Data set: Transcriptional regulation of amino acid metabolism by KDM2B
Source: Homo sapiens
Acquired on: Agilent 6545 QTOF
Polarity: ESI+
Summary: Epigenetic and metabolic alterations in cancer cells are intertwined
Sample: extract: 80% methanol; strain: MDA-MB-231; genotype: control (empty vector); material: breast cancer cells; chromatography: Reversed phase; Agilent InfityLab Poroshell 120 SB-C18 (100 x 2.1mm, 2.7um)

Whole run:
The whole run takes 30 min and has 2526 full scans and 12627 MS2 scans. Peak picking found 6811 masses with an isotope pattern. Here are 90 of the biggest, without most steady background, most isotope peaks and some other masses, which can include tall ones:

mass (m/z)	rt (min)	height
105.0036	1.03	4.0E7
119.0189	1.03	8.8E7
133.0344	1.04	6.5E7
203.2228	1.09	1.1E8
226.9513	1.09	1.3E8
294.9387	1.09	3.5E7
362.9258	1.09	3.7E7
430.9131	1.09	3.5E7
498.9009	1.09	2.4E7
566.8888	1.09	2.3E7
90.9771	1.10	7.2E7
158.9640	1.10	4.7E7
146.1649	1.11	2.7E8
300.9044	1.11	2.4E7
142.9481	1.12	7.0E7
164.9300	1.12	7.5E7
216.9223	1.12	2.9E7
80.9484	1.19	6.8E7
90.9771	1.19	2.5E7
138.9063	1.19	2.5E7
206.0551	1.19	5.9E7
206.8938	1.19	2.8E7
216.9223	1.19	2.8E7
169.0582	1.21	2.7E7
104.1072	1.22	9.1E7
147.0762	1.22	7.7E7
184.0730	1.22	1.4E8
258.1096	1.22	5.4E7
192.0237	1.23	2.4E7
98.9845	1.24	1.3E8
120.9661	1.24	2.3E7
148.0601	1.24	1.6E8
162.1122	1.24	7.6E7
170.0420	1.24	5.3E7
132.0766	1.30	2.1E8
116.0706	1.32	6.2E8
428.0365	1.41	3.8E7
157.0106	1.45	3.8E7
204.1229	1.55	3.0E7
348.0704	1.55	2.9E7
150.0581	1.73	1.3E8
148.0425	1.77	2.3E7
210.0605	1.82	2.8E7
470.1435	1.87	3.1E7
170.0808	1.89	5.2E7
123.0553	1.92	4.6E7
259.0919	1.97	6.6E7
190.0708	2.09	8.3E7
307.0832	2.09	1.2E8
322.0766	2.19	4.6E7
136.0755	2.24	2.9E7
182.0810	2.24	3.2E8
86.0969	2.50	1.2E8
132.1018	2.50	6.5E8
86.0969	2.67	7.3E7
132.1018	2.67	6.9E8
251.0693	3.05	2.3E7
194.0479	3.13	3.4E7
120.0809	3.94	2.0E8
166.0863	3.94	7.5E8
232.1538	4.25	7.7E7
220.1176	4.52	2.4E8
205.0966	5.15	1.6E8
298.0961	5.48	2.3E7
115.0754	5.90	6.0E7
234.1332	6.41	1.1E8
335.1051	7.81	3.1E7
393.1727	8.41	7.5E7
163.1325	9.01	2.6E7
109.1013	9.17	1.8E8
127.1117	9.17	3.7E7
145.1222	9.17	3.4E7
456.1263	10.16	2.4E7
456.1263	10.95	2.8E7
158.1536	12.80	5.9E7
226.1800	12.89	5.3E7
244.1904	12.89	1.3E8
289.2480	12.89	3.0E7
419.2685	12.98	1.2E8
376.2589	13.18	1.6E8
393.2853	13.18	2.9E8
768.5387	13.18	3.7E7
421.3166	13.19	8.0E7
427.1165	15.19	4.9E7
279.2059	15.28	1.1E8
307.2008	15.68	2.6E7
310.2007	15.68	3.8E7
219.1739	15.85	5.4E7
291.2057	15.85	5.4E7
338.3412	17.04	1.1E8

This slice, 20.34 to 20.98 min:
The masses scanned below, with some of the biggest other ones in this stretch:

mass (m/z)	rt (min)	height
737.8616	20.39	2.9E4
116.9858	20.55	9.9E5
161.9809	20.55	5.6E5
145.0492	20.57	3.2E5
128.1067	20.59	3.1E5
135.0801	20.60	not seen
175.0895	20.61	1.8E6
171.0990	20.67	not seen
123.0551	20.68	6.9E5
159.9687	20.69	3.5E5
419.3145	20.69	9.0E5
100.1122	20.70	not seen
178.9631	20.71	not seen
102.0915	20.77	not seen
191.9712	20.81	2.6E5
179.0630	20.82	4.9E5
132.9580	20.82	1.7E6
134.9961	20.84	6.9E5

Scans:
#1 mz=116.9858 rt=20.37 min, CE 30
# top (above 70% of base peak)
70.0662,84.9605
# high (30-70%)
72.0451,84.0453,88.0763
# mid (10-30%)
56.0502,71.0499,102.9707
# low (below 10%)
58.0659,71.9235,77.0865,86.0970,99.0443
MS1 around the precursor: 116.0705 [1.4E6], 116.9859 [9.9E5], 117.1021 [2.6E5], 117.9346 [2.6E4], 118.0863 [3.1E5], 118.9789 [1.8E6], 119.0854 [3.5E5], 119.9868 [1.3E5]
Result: Losses from the precursor: CH4O to 84.9605.

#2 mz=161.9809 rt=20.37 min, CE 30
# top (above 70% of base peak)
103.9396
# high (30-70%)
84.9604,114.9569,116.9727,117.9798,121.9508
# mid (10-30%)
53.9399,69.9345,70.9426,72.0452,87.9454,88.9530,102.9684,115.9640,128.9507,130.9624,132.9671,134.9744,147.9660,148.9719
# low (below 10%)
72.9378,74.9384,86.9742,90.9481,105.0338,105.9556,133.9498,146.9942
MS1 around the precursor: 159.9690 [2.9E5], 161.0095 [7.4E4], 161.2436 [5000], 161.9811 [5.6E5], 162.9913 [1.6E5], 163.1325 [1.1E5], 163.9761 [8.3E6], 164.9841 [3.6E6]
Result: Reads as inorganic or metal-containing ion. (p = 0.80)

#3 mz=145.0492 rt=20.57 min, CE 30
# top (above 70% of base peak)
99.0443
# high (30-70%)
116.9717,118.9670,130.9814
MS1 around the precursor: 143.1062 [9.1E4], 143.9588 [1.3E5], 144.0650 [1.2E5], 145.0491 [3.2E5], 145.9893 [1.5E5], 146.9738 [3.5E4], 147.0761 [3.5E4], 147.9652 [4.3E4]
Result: Composition C6H9O4+; not identified further. May be an in-source fragment.

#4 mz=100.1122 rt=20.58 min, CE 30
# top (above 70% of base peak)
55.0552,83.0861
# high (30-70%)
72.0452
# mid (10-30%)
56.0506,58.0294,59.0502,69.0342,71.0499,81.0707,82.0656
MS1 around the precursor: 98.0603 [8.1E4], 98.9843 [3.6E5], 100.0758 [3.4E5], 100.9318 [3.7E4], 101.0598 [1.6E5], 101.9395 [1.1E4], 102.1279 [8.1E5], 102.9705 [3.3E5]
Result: Ion formula probably C6H14N+. The call may need more than this one scan. (p = 0.67).
Annotated peaks: 83.0861 C6H11+ (loss of NH3); 56.0506 C3H6N+ (loss of C3H8); 55.0552 C4H7+ (loss of C2H7N)
Ranked candidates for C6H13N [M+H]+: Cyclohexylamine, NC1CCCCC1 (34%); not listed (66%)

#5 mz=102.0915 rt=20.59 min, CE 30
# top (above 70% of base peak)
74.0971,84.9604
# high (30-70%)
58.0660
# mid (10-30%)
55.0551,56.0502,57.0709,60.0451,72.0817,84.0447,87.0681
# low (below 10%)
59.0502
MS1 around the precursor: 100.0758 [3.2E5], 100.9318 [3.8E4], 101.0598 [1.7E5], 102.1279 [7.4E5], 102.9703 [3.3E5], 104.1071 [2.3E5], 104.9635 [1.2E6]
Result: Ion formula probably C5H12NO+. (p = 0.84).
Annotated peaks: 74.0971 C4H12N+ (loss of CO); 72.0817 C4H10N+ (loss of CH2O); 60.0451 C2H6NO+ (loss of C3H6); 59.0502 C3H7O+ (loss of C2H5N); 58.0660 C3H8N+ (loss of C2H4O); 57.0709 C4H9+ (loss of CH3NO); 56.0502 C3H6N+ (loss of C2H6O); 55.0551 C4H7+ (loss of CH5NO)

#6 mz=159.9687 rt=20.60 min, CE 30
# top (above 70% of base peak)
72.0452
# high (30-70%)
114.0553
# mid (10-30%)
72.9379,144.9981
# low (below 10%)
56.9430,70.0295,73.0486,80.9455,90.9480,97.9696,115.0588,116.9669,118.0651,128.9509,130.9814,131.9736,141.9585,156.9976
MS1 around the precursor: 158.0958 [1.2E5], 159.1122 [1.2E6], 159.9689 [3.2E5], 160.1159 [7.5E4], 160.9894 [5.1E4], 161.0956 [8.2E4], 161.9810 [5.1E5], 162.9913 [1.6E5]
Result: Reads as inorganic or metal-containing ion. This scan alone may not settle the call. (p = 0.78)

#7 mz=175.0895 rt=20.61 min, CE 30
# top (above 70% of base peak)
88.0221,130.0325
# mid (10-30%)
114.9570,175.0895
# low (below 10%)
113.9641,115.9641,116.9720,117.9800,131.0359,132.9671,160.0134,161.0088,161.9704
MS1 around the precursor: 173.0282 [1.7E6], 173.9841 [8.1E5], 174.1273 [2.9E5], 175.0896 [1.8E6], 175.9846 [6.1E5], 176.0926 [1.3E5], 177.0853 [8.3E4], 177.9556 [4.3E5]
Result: C7H15N2OS+; most likely C7H14N2OS as [M+H]+. No structure assigned. (p = 0.89).
Annotated peaks: 175.0895 C7H15N2OS+ (precursor); 130.0325 C5H8NOS+ (loss of C2H7N); 88.0221 C3H6NS+ (loss of C4H9NO)
Ranked candidates for C7H14N2OS [M+H]+: N,N-dimethylmorpholine-4-carbothioamide, CN(C)C(=S)N1CCOCC1 (36%); not listed (64%)

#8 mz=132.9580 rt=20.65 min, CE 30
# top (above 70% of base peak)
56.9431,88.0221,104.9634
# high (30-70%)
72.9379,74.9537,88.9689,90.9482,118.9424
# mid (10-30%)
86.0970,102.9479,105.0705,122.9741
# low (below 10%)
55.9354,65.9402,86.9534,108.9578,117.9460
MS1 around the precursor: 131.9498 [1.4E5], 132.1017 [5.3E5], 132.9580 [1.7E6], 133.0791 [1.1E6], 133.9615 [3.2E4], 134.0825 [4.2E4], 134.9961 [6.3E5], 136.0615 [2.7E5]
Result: Reads as inorganic or metal-containing ion. (p = 0.80)

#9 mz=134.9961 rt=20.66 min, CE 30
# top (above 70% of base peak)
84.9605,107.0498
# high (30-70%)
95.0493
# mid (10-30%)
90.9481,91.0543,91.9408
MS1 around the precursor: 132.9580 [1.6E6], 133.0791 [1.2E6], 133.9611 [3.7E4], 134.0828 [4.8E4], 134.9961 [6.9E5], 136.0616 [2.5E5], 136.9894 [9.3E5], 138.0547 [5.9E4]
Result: No confident match or formula.

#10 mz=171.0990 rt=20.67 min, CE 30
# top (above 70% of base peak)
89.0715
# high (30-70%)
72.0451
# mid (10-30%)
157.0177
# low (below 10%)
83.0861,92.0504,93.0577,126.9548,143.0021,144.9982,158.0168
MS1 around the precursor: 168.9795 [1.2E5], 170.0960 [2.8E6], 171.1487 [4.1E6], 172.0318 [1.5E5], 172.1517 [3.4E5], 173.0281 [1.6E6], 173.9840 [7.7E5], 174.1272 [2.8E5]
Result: Ion formula probably C12H12N+. The selected precursor is its M+1 isotope peak.

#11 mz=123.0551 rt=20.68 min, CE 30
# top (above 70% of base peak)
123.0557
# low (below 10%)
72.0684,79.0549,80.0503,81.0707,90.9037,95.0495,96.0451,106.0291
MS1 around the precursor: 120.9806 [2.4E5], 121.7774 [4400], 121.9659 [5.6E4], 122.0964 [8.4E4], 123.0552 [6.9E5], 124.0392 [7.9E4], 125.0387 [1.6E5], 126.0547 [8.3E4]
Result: [M+H]+ of C6H6N2O; best candidate, uncertain: Nicotinamide, NC(=O)c1cccnc1. (p = 0.55).
Annotated peaks: 123.0557 C6H7N2O+ (precursor); 106.0291 C6H4NO+ (loss of NH3); 96.0451 C5H6NO+ (loss of HCN); 80.0503 C5H6N+ (loss of HNCO)
Ranked candidates for C6H6N2O [M+H]+: Nicotinamide, NC(=O)c1cccnc1 (55%); Isonicotinamide, NC(=O)c1ccncc1 (5%); not listed (40%)

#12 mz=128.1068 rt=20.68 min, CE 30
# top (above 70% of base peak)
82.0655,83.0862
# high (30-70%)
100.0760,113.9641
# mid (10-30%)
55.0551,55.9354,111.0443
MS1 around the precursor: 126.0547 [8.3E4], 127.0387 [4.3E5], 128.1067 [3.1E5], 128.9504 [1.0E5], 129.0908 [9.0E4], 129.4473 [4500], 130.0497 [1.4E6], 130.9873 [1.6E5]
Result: C7H14NO+; most likely C7H13NO as [M+H]+. No structure assigned. (p = 0.87).
Annotated peaks: 100.0760 C5H10NO+ (loss of C2H4); 83.0862 C6H11+ (loss of CH3NO); 82.0655 C5H8N+ (loss of C2H6O); 55.0551 C4H7+ (loss of C3H7NO)
Ranked candidates for C7H13NO [M+H]+: N-Cyclohexylformamide, O=CNC1CCCCC1 (25%); Cyclohexanecarboxamide, NC(=O)C1CCCCC1 (4%); not listed (71%)

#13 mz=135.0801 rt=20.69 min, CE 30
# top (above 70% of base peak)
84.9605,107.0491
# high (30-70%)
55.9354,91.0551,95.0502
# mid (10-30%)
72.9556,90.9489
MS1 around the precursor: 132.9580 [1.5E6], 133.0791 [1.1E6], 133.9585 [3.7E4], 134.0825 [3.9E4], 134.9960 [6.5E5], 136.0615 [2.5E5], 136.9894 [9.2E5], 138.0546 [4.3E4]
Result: Composition C9H11O+; not identified further.

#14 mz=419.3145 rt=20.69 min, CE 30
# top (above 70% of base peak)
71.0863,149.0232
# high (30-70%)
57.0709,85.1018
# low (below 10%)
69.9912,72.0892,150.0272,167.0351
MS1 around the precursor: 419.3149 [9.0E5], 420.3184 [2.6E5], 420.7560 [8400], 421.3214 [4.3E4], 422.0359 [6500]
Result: By mass alone: 85.1018 C6H13+, 71.0863 C5H11+.

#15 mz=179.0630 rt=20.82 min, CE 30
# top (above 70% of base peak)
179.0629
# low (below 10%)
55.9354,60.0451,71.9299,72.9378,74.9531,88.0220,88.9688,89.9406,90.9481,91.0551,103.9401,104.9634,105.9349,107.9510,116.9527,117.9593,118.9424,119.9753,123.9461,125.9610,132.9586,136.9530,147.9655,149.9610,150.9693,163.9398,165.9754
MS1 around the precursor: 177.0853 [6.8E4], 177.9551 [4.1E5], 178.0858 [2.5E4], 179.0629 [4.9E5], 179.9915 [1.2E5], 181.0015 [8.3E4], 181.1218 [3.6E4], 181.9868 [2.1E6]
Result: Reads as inorganic or metal-containing ion. (p = 0.80)

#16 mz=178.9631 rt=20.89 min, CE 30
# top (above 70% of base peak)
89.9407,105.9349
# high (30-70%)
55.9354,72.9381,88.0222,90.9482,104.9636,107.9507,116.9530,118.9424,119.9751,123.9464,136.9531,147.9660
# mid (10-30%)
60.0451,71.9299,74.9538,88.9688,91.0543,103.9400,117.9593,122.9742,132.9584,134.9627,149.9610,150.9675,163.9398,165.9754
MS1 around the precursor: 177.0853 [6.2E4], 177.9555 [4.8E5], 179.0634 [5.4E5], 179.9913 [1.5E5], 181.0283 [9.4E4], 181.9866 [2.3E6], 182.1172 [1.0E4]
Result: Reads as inorganic or metal-containing ion. (p = 0.80)

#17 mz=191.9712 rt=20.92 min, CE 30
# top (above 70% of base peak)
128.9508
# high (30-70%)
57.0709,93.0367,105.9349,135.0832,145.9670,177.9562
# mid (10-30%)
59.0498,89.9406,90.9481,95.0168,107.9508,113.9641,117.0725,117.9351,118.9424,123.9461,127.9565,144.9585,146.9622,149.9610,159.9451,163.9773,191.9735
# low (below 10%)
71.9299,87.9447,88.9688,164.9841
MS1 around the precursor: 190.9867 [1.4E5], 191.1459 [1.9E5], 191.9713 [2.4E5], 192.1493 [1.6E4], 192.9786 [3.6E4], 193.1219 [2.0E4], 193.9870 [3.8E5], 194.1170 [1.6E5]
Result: Reads as inorganic or metal-containing ion. (p = 0.80)

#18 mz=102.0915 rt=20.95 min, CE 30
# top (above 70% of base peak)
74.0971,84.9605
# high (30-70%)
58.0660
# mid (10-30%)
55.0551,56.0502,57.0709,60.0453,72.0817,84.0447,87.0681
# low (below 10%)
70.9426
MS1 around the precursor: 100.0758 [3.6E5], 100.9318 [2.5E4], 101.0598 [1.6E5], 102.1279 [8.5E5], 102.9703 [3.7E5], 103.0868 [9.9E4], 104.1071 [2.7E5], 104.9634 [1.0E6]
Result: Ion formula probably C5H12NO+. (p = 0.84).
Annotated peaks: 74.0971 C4H12N+ (loss of CO); 72.0817 C4H10N+ (loss of CH2O); 60.0453 C2H6NO+ (loss of C3H6); 58.0660 C3H8N+ (loss of C2H4O); 57.0709 C4H9+ (loss of CH3NO); 56.0502 C3H6N+ (loss of C2H6O); 55.0551 C4H7+ (loss of CH5NO)

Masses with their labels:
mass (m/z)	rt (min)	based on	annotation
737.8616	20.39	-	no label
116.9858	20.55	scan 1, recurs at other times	no label (perhaps background, or a peak's tail)
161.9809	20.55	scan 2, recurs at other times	probably an inorganic or metal-containing ion (perhaps background, or a peak's tail)
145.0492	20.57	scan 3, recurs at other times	probably C6H9O4+ (perhaps background, or a peak's tail)
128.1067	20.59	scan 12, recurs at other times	probably C7H13NO [M+H]+ (perhaps background, or a peak's tail)
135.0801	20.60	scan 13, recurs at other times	probably C9H11O+ (not in the survey scan, so doubtful) (perhaps background, or a peak's tail)
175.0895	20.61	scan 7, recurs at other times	probably C7H14N2OS [M+H]+ (perhaps background, or a peak's tail)
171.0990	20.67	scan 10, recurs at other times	perhaps an isotope peak of C12H12N+ (not in the survey scan, so doubtful) (perhaps background, or a peak's tail)
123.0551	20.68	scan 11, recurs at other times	tentatively Nicotinamide, C6H6N2O [M+H]+ (perhaps background, or a peak's tail)
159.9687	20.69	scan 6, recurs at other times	probably an inorganic or metal-containing ion (perhaps background, or a peak's tail)
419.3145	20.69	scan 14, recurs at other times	no label (perhaps background, or a peak's tail)
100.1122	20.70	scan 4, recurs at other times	tentatively C6H14N+ (not in the survey scan, so doubtful) (perhaps background, or a peak's tail)
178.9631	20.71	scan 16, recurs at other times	probably an inorganic or metal-containing ion (not in the survey scan, so doubtful) (perhaps background, or a peak's tail)
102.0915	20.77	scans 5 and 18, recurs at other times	tentatively C5H12NO+ (not in the survey scan, so doubtful) (perhaps background, or a peak's tail)
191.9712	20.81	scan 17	probably an inorganic or metal-containing ion
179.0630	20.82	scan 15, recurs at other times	probably an inorganic or metal-containing ion (perhaps background, or a peak's tail)
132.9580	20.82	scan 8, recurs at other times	probably an inorganic or metal-containing ion (perhaps background, or a peak's tail)
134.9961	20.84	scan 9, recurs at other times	no label (perhaps background, or a peak's tail)